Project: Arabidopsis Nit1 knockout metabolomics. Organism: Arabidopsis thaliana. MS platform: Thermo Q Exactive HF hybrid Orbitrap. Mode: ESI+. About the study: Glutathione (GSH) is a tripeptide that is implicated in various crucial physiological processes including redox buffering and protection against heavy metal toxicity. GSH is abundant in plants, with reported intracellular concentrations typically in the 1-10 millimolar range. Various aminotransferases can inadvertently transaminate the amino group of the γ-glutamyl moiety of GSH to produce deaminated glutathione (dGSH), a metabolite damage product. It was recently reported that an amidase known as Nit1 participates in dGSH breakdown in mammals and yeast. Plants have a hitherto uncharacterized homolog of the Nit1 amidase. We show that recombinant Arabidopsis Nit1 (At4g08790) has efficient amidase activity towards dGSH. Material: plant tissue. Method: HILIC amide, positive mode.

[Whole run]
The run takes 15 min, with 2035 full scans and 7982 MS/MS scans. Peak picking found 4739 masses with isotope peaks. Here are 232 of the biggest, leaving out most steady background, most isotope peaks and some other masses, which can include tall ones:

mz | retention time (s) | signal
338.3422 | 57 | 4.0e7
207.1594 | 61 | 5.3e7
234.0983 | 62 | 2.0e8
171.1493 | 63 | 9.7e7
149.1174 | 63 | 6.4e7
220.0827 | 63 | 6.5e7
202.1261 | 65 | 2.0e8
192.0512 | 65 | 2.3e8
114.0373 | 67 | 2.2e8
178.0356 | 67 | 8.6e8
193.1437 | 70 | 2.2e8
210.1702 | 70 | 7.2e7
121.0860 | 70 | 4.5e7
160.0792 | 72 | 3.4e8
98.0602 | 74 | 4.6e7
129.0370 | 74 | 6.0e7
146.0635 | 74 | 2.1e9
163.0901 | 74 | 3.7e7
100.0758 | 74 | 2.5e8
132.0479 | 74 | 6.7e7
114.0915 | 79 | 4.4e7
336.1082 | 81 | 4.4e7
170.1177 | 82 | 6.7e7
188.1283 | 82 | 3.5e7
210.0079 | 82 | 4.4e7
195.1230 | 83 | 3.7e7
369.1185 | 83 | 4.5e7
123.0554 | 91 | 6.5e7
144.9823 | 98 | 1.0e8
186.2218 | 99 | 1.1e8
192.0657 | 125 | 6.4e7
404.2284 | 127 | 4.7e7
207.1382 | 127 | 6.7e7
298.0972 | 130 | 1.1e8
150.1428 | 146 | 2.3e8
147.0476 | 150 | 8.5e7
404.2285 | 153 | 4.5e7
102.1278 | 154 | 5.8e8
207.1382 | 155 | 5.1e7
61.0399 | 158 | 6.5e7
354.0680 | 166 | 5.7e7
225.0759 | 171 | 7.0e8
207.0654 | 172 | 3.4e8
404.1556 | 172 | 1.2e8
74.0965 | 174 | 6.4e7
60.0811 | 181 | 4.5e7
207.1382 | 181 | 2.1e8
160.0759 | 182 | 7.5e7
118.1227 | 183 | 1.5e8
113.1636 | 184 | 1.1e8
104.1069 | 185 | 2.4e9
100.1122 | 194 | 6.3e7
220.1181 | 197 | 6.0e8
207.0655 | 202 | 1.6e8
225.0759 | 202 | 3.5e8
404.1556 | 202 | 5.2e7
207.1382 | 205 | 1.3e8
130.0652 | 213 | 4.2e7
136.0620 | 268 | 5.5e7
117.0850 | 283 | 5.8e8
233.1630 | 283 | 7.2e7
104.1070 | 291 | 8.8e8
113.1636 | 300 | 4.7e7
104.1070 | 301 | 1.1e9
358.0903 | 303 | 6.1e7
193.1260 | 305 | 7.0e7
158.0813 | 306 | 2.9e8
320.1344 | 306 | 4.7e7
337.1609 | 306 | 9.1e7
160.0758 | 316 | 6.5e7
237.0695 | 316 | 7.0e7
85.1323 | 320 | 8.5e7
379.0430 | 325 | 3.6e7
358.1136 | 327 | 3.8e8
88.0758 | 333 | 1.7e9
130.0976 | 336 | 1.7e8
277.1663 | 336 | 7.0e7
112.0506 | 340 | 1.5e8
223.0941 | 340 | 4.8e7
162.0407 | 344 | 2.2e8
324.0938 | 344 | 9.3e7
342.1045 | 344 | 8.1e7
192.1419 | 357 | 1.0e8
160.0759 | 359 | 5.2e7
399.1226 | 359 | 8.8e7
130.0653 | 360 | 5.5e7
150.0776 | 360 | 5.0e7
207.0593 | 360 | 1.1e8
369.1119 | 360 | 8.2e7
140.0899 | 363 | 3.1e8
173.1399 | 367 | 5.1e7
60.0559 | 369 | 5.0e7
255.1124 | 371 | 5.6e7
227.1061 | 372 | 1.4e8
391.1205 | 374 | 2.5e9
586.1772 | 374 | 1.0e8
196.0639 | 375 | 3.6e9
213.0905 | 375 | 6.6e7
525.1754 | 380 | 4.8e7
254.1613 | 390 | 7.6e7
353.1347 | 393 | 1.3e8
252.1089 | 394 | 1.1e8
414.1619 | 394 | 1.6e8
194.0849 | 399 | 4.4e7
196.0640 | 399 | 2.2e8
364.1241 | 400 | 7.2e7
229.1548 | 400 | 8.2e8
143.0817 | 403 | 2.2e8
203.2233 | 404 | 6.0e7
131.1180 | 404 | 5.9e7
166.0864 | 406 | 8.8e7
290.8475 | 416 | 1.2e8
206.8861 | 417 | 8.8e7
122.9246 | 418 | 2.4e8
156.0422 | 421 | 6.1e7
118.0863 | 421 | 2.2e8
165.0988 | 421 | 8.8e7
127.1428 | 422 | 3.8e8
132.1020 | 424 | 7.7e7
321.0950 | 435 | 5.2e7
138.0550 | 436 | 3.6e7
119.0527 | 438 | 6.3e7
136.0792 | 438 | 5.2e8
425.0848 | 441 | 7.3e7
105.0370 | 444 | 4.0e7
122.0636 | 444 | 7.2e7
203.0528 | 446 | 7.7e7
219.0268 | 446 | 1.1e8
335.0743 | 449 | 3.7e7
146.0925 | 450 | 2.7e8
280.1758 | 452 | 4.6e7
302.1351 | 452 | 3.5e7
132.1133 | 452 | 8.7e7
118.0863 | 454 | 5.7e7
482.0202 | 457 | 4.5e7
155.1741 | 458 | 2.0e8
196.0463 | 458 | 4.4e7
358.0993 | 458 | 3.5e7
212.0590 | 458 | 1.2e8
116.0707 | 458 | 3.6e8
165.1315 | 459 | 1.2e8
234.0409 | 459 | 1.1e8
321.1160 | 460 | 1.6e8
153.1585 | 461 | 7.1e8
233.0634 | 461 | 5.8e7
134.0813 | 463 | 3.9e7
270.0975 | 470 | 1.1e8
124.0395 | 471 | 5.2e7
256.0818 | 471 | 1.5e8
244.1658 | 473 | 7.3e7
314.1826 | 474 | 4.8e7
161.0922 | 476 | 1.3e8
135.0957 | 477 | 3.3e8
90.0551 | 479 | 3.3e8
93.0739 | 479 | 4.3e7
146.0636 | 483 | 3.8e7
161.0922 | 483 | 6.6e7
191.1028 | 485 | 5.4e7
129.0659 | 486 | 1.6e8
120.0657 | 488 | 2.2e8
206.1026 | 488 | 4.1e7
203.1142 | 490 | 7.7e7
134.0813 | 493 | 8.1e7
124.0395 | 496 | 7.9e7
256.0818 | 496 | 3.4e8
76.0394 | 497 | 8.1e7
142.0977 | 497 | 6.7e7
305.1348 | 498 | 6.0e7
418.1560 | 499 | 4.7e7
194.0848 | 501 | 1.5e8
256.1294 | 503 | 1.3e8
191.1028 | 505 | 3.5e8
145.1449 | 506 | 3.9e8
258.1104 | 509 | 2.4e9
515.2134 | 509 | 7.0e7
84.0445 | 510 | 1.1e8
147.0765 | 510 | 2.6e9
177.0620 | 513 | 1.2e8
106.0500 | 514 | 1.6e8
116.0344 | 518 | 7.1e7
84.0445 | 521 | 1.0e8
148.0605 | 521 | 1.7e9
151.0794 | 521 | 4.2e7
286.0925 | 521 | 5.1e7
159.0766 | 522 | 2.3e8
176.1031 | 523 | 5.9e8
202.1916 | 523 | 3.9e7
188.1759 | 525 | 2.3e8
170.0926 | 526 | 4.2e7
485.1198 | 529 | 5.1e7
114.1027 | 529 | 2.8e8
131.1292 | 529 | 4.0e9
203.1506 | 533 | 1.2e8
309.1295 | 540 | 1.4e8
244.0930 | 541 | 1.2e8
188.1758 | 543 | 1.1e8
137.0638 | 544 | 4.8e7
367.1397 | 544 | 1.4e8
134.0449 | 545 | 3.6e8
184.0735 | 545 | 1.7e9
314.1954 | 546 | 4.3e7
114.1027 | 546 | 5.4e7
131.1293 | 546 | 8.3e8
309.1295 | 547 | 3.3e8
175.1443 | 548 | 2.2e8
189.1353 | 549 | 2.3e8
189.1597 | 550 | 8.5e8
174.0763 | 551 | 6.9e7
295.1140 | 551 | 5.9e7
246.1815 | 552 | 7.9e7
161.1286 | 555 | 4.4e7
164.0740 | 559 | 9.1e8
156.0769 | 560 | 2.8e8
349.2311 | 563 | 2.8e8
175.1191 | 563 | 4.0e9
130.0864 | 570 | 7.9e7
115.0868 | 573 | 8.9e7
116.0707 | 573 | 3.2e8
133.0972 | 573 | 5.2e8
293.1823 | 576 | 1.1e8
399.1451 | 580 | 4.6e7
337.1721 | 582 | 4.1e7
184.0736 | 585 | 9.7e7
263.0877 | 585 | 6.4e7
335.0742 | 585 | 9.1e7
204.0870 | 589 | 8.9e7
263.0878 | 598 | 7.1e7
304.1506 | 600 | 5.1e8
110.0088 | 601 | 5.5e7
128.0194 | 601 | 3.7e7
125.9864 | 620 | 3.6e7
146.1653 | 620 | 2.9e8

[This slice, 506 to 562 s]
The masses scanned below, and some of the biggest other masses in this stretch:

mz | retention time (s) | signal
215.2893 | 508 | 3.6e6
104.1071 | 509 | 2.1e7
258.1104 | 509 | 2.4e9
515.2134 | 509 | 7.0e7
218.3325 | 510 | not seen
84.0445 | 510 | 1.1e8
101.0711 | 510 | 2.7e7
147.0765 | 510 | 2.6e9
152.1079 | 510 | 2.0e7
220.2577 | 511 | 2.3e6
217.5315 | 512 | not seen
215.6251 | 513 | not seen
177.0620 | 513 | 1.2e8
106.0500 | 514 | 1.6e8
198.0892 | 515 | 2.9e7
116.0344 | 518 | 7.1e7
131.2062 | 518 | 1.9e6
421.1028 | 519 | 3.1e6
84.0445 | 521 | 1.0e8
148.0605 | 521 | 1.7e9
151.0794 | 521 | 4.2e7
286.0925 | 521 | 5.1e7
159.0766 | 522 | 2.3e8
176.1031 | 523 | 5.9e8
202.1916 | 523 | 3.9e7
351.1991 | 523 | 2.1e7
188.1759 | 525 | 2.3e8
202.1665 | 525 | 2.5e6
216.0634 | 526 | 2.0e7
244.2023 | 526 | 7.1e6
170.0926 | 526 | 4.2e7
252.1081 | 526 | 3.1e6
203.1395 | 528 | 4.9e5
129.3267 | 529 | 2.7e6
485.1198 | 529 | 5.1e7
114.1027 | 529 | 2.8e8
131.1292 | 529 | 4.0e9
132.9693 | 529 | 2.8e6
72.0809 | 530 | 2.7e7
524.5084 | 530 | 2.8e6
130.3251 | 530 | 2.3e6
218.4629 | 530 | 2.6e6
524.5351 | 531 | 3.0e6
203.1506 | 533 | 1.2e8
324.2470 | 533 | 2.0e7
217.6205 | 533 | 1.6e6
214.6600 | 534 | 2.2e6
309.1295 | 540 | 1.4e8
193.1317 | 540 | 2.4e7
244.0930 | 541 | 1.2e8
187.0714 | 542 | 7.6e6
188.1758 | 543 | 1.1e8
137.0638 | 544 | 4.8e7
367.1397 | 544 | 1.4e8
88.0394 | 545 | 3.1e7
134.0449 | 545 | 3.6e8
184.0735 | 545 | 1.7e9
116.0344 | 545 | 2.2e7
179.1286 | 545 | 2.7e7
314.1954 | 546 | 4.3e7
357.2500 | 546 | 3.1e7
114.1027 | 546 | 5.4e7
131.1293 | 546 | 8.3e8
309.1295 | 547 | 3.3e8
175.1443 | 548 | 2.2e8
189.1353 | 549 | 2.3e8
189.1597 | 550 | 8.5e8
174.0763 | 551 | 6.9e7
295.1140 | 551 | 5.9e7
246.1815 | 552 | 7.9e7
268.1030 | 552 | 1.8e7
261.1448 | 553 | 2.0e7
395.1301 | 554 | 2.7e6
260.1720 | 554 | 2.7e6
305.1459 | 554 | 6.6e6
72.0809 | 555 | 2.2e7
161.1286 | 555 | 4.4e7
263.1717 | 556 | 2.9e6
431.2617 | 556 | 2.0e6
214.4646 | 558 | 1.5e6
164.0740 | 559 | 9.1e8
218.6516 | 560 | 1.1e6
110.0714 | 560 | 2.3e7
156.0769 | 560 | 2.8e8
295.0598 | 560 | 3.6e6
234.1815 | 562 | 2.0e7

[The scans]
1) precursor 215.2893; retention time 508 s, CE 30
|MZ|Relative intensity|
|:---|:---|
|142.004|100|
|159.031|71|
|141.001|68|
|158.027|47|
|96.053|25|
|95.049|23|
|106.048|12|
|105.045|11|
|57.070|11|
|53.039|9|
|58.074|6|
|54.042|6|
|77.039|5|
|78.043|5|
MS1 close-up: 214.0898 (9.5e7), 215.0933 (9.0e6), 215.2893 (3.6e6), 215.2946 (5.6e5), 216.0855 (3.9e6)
No confident match or formula. The spectrum may be mixed.

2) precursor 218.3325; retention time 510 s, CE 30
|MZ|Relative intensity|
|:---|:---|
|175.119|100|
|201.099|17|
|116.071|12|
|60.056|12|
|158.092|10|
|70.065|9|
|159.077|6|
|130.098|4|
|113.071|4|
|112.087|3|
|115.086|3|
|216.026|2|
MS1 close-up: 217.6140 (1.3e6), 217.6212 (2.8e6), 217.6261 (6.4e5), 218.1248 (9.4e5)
Unassigned.

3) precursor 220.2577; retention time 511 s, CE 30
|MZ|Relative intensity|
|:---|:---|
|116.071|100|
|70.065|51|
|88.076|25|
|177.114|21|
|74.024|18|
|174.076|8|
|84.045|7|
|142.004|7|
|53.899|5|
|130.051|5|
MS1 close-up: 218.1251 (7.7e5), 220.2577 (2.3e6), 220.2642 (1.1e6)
Unassigned.

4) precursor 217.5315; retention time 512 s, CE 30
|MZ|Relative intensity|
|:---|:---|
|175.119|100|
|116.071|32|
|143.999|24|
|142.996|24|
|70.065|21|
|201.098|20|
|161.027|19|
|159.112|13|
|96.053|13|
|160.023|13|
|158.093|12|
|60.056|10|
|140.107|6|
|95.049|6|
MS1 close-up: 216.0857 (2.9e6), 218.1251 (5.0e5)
Unassigned.

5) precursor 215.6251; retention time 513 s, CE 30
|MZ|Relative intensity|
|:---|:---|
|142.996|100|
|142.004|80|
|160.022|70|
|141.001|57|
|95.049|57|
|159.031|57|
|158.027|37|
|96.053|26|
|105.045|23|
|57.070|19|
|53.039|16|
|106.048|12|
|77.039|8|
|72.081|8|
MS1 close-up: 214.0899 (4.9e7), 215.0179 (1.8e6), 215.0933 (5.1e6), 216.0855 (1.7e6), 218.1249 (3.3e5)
Not annotated.

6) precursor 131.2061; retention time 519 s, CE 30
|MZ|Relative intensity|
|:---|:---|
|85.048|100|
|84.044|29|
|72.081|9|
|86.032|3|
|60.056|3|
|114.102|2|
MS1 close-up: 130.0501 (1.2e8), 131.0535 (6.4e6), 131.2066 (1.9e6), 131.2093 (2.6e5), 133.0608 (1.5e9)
Unassigned. The spectrum may be mixed.

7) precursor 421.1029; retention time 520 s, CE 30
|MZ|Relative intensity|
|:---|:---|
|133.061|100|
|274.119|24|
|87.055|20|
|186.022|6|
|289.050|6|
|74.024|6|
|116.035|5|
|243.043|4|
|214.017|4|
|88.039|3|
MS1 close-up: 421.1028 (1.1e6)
Low-mass fragments fit 87.055 C3H7N2O+, 74.024 C2H4NO2+. Tentative formulas, best first: C17H18ClN6O5+, score 0.09.

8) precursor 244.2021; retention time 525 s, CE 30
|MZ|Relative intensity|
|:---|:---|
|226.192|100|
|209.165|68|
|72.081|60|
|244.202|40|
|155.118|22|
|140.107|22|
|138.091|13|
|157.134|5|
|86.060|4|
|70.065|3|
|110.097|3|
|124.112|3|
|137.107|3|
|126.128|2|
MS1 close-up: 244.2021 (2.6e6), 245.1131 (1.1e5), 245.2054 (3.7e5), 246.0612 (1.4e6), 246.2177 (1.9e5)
Likely formula C12H25N3O2 ([M+H]+, ion C12H26N3O2+). Confidence 0.79.
Assigned peaks: 72.081 C4H10N+; 140.107 C8H14NO+; 155.118 C8H15N2O+ (C4H11NO lost); 157.134 C8H17N2O+ (C4H9NO lost); 209.165 C12H21N2O+ (H2O + NH3 lost); 226.192 C12H24N3O+ (H2O lost); 244.202 C12H26N3O2+ precursor

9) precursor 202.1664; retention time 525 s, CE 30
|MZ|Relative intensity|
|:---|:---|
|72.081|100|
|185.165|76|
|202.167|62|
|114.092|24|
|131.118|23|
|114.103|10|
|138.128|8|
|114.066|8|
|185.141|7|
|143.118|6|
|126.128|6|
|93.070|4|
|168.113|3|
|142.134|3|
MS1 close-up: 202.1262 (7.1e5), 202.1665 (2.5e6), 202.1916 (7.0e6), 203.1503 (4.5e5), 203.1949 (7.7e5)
Likely formula C8H19N5O ([M+H]+, ion C8H20N5O+). Confidence 0.94. Likely class: Carboxylic acids and derivatives.
Candidates for C8H19N5O [M+H]+, with the chance of each: N=C(N)NCCCCNC(=O)CCN (in silico) (0.10); N=C(N)NCCC(=O)NCCCCN (in silico) (0.06); other (0.84)
Assigned peaks: 72.081 C4H10N+; 114.066 C4H8N3O+ (C4H12N2 lost); 114.092 C6H12NO+ (C2H8N4 lost); 114.103 C5H12N3+ (C3H8N2O lost); 131.118 C6H15N2O+ (C2H5N3 lost); 143.118 C7H15N2O+ (CH5N3 lost); 202.167 C8H20N5O+ precursor

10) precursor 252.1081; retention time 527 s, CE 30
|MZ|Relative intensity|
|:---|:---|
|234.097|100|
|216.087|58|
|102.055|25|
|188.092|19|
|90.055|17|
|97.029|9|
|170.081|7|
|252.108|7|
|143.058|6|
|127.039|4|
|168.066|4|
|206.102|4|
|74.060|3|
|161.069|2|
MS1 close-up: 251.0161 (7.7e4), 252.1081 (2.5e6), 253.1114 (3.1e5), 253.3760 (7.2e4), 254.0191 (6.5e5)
Level 3: related to the [M+H]+ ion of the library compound, CC(C)CC(NC(C=O)C(O)C(O)C(O)CO)C(=O)O, with -C3H6 (-42.0470 Da). Likely C9H17NO7, observed as [M+H]+. Treat the relationship as a lead only.
Assigned peaks: 90.055 C3H8NO2+; 97.029 C5H5O2+; 127.039 C6H7O3+; 168.066 C8H10NO3+; 170.081 C8H12NO3+; 188.092 C8H14NO4+ (CH2O2 + H2O lost); 206.102 C8H16NO5+ (CH2O2 lost); 216.087 C9H14NO5+ (2 H2O lost); 234.097 C9H16NO6+ (H2O lost); 252.108 C9H18NO7+ precursor

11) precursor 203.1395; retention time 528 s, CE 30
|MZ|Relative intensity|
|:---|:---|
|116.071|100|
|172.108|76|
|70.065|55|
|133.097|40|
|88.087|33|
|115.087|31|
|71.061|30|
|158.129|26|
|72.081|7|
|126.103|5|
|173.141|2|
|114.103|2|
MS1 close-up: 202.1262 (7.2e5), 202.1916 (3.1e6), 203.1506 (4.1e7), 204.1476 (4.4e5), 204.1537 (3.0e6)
Likely formula C9H18N2O3 ([M+H]+, ion C9H19N2O3+). Confidence 0.92. Likely class: Carboxylic acids and derivatives.
Assigned peaks: 70.065 C4H8N+; 71.061 C3H7N2+; 72.081 C4H10N+; 115.087 C5H11N2O+ (C4H8O2 lost); 116.071 C5H10NO2+ (C4H9NO lost); 133.097 C5H13N2O2+ (C4H6O lost)

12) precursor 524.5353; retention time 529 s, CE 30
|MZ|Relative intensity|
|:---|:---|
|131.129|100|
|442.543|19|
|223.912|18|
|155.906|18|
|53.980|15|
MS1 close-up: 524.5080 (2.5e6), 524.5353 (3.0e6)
Reads as inorganic or metal-containing ion. Confidence 0.65.

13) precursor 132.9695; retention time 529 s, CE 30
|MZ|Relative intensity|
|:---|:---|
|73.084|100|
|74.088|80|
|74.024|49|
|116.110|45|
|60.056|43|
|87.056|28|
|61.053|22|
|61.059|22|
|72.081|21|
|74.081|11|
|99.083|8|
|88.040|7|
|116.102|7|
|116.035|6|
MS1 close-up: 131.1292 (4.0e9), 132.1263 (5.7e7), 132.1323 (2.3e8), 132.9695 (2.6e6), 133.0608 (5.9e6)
Unassigned. The spectrum may be mixed.

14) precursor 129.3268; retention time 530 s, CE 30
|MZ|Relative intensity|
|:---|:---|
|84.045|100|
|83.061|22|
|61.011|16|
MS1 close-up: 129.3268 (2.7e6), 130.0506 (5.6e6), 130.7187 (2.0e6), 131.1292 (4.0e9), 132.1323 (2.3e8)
Not annotated.

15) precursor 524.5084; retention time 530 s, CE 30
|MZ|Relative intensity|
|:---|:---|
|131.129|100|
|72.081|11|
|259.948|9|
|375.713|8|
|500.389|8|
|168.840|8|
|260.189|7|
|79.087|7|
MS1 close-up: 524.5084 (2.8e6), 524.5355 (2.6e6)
Low-mass fragments fit 131.129 C5H15N4+, 72.081 C4H10N+.

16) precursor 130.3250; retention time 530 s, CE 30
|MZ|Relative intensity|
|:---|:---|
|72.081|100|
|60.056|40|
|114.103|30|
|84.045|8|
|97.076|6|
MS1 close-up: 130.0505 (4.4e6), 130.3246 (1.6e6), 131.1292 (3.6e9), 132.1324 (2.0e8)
Not annotated. The spectrum may be mixed.

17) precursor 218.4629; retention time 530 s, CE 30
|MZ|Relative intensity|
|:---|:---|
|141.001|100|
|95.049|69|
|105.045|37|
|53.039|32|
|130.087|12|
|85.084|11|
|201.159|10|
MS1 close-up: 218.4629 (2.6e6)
Not annotated.

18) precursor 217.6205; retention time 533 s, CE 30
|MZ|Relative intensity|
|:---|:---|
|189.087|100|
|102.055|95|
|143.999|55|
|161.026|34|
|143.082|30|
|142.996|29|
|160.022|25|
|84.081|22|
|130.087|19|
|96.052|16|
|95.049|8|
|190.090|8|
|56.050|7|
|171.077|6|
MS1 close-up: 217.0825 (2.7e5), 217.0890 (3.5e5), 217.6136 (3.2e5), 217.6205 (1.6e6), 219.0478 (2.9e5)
No annotation.

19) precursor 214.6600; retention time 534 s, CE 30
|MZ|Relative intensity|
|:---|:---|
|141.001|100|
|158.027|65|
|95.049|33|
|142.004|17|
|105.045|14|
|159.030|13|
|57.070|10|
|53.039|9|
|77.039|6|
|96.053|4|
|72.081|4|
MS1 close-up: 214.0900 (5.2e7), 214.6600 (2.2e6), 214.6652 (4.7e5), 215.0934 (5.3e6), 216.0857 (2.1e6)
Not annotated. The spectrum may be mixed.

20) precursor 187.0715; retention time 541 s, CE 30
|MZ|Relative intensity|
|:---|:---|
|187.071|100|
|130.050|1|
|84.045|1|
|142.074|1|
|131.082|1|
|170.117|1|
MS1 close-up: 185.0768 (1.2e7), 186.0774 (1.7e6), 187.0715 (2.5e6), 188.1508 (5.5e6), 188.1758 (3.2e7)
Ion formula C7H11N2O4+; adduct and structure open. Confidence 0.97.
Assigned peaks: 84.045 C4H6NO+; 130.050 C5H8NO3+ (C2H3NO lost); 131.082 C5H11N2O2+ (C2O2 lost); 187.071 C7H11N2O4+ precursor

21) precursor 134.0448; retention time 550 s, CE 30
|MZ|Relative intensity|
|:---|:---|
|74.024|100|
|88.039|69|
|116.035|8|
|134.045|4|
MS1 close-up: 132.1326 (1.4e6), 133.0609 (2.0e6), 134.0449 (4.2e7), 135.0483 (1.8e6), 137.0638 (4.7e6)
Ion formula C4H8NO4+; adduct and structure open. May be an in-source fragment. Confidence 1.00.
Assigned peaks: 74.024 C2H4NO2+ (C2H4O2 lost); 88.039 C3H6NO2+ (CH2O2 lost); 116.035 C4H6NO3+ (H2O lost); 134.045 C4H8NO4+ precursor

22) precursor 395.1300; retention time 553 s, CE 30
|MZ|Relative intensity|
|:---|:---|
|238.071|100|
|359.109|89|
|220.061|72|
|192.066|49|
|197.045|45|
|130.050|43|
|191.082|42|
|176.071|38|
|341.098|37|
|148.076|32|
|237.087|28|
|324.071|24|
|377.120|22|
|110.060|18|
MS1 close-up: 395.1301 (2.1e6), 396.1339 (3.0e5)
Likely formula C14H22N2O11 ([M+H]+, ion C14H23N2O11+). Confidence 0.99. Likely class: Carboxylic acids and derivatives.
Assigned peaks: 110.060 C6H8NO+; 130.050 C5H8NO3+; 148.076 C9H10NO+; 176.071 C10H10NO2+; 191.082 C10H11N2O2+; 192.066 C10H10NO3+; 197.045 C9H9O5+; 220.061 C11H10NO4+; 237.087 C11H13N2O4+; 238.071 C11H12NO5+; 324.071 C14H14NO8+; 341.098 C14H17N2O8+ (3 H2O lost); 359.109 C14H19N2O9+ (2 H2O lost); 377.120 C14H21N2O10+ (H2O lost)

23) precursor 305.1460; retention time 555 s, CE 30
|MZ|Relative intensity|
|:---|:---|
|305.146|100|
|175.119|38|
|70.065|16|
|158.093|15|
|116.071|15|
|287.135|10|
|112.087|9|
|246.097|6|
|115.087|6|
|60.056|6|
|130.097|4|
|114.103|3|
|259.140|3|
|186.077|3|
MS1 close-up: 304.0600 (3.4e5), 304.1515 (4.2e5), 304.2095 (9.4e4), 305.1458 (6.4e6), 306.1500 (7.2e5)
Likely formula C11H20N4O6 ([M+H]+, ion C11H21N4O6+). Confidence 1.00. Likely class: Carboxylic acids and derivatives.
Assigned peaks: 70.065 C4H8N+; 112.087 C5H10N3+; 114.103 C5H12N3+; 115.087 C5H11N2O+; 116.071 C5H10NO2+; 130.097 C5H12N3O+; 158.093 C6H12N3O2+; 175.119 C6H15N4O2+; 186.077 C8H12NO4+; 246.097 C10H16NO6+ (CH5N3 lost); 259.140 C10H19N4O4+ (CH2O2 lost); 287.135 C11H19N4O5+ (H2O lost); 305.146 C11H21N4O6+ precursor

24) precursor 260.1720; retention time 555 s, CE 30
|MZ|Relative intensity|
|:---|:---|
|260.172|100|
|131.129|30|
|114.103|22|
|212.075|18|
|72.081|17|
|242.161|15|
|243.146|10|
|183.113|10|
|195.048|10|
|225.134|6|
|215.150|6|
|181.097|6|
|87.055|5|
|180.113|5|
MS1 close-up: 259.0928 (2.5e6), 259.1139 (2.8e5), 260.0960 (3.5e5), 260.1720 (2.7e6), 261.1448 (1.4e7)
Likely formula C10H21N5O3 ([M+H]+, ion C10H22N5O3+). Confidence 1.00. Likely class: Carboxylic acids and derivatives.
Candidates for C10H21N5O3 [M+H]+, with the chance of each: N=C(N)NCCCCNC(=O)CCC(N)C(=O)O (in silico) (0.22); other (0.78)
Assigned peaks: 72.081 C4H10N+; 87.055 C3H7N2O+; 114.103 C5H12N3+; 131.129 C5H15N4+; 180.113 C9H14N3O+; 181.097 C9H13N2O2+; 183.113 C9H15N2O2+ (CH7N3O lost); 215.150 C9H19N4O2+ (CH3NO lost); 225.134 C10H17N4O2+ (H2O + NH3 lost); 242.161 C10H20N5O2+ (H2O lost); 243.146 C10H19N4O3+ (NH3 lost); 260.172 C10H22N5O3+ precursor

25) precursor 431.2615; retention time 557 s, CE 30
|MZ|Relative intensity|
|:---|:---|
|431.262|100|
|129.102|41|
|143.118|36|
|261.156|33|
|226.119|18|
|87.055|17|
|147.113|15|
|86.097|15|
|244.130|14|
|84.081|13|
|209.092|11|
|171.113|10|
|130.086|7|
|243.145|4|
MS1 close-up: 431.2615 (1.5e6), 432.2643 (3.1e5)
Likely formula C18H34N6O6 ([M+H]+, ion C18H35N6O6+). Confidence 1.00. Likely class: Polypeptides.
Assigned peaks: 84.081 C5H10N+; 86.097 C5H12N+; 87.055 C3H7N2O+; 129.102 C6H13N2O+; 130.086 C6H12NO2+; 143.118 C7H15N2O+; 147.113 C6H15N2O2+; 171.113 C8H15N2O2+; 209.092 C10H13N2O3+; 226.119 C10H16N3O3+; 243.145 C10H19N4O3+; 244.130 C10H18N3O4+; 261.156 C10H21N4O4+; 431.262 C18H35N6O6+ precursor

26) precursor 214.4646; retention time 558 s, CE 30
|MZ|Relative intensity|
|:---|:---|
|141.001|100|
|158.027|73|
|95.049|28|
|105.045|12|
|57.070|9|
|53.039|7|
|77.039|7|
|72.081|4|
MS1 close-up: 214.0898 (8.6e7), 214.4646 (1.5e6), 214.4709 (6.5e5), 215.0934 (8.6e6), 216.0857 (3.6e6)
Unknown. The spectrum may be mixed.

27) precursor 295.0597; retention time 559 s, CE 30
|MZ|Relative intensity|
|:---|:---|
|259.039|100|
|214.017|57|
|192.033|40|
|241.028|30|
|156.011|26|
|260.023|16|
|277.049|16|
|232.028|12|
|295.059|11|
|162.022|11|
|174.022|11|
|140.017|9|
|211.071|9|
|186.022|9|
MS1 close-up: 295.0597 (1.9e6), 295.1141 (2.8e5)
Likely formula C9H14N2O7S ([M+H]+, ion C9H15N2O7S+). Confidence 0.96. Likely class: Carboxylic acids and derivatives.
Assigned peaks: 140.017 C6H6NOS+; 156.011 C6H6NO2S+; 162.022 C5H8NO3S+; 174.022 C6H8NO3S+; 186.022 C7H8NO3S+; 192.033 C6H10NO4S+; 211.071 C9H11N2O4+; 214.017 C8H8NO4S+; 232.028 C8H10NO5S+ (CH5NO2 lost); 241.028 C9H9N2O4S+ (3 H2O lost); 259.039 C9H11N2O5S+ (2 H2O lost); 260.023 C9H10NO6S+ (H2O + NH3 lost); 277.049 C9H13N2O6S+ (H2O lost); 295.059 C9H15N2O7S+ precursor

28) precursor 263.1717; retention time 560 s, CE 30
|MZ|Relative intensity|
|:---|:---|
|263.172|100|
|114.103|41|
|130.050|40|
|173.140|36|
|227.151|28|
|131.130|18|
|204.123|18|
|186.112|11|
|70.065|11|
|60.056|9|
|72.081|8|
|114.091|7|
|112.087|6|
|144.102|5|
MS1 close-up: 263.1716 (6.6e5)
Likely formula C10H22N4O4 ([M+H]+, ion C10H23N4O4+). Confidence 0.93.
Assigned peaks: 70.065 C4H8N+; 72.081 C4H10N+; 112.087 C5H10N3+; 114.091 C6H12NO+; 114.103 C5H12N3+; 130.050 C5H8NO3+; 131.130 C5H15N4+; 144.102 C7H14NO2+; 173.140 C7H17N4O+ (C3H6O3 lost); 186.112 C9H16NO3+ (CH7N3O lost); 204.123 C9H18NO4+ (CH5N3 lost); 227.151 C10H19N4O2+ (2 H2O lost); 263.172 C10H23N4O4+ precursor

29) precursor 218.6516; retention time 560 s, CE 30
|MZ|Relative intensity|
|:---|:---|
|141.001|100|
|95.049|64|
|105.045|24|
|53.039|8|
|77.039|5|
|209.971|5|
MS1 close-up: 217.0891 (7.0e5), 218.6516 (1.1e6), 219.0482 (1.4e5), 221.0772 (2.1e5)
Not annotated.

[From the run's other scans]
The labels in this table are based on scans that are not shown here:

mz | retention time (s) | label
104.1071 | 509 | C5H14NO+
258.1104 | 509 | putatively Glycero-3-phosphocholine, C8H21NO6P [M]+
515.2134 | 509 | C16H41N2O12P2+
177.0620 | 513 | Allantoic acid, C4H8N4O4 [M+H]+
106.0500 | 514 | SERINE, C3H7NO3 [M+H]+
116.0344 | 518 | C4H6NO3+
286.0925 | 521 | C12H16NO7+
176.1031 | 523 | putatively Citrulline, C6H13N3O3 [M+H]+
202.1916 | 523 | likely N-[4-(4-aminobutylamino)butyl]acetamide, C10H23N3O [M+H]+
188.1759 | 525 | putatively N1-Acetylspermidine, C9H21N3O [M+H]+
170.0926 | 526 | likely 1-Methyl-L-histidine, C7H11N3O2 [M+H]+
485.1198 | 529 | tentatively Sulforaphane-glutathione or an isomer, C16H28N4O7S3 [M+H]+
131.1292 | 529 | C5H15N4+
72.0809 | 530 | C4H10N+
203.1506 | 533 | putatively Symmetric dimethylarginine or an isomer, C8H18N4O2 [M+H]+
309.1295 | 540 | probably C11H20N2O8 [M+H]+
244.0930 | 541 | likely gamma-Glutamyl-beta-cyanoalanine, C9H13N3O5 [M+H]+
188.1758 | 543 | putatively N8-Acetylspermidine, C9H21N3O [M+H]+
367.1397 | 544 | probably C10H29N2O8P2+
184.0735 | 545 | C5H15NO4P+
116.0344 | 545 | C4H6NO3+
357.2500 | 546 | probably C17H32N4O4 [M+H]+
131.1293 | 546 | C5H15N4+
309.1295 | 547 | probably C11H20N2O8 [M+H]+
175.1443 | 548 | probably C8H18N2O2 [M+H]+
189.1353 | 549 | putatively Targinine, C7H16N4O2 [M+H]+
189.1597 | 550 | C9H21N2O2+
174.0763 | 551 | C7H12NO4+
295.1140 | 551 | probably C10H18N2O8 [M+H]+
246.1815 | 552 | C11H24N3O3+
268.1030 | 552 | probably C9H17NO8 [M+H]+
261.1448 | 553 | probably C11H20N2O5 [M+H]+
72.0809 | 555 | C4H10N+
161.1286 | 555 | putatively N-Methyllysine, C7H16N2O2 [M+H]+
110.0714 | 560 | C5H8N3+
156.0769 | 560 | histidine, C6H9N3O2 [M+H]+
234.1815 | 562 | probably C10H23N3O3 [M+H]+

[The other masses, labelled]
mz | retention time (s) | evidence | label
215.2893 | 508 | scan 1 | unlabelled
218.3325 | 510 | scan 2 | unlabelled
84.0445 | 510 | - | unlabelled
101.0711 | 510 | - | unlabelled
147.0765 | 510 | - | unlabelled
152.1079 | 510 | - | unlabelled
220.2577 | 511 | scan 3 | unlabelled
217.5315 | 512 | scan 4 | unlabelled
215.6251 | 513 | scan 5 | unlabelled
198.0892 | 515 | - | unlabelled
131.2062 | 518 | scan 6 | unlabelled
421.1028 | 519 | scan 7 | unlabelled
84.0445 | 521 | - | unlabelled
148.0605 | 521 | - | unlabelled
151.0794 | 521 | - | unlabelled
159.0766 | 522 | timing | probably [M+H-NH3]+ of the molecule that gives 176.1031 (putatively Citrulline)
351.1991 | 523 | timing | probably [2M+H]+ of the molecule that gives 176.1031 (putatively Citrulline)
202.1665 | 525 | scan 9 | probably C8H19N5O [M+H]+
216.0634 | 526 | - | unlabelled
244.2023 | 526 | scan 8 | probably C12H25N3O2 [M+H]+
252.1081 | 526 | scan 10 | probably C9H17NO7 [M+H]+
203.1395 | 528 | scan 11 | probably C9H18N2O3 [M+H]+
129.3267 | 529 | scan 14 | unlabelled
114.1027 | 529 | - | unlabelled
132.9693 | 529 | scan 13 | unlabelled
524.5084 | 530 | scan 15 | unlabelled
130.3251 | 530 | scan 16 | unlabelled
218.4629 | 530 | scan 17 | unlabelled
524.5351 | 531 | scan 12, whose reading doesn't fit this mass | unlabelled
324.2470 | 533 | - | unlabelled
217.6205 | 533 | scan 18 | unlabelled
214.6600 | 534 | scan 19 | unlabelled
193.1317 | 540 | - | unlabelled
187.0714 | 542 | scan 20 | C7H11N2O4+
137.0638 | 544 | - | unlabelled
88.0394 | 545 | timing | probably an in-source fragment of the molecule that gives 134.0449 (C4H8NO4+)
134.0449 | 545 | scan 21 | C4H8NO4+
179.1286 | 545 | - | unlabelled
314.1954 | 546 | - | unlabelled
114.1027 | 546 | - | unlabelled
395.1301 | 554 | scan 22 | probably C14H22N2O11 [M+H]+
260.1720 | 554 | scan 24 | probably C10H21N5O3 [M+H]+
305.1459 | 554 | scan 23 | probably C11H20N4O6 [M+H]+
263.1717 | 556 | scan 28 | probably C10H22N4O4 [M+H]+
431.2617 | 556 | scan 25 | probably C18H34N6O6 [M+H]+
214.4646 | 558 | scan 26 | unlabelled
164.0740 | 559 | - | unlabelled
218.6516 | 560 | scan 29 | unlabelled
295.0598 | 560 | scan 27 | probably C9H14N2O7S [M+H]+

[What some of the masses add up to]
- At 523 s, 3 masses probably come from one molecule, putatively Citrulline (C6H13N3O3): 176.1031 [M+H]+, 351.1991 [2M+H]+ and 159.0766 [M+H-NH3]+.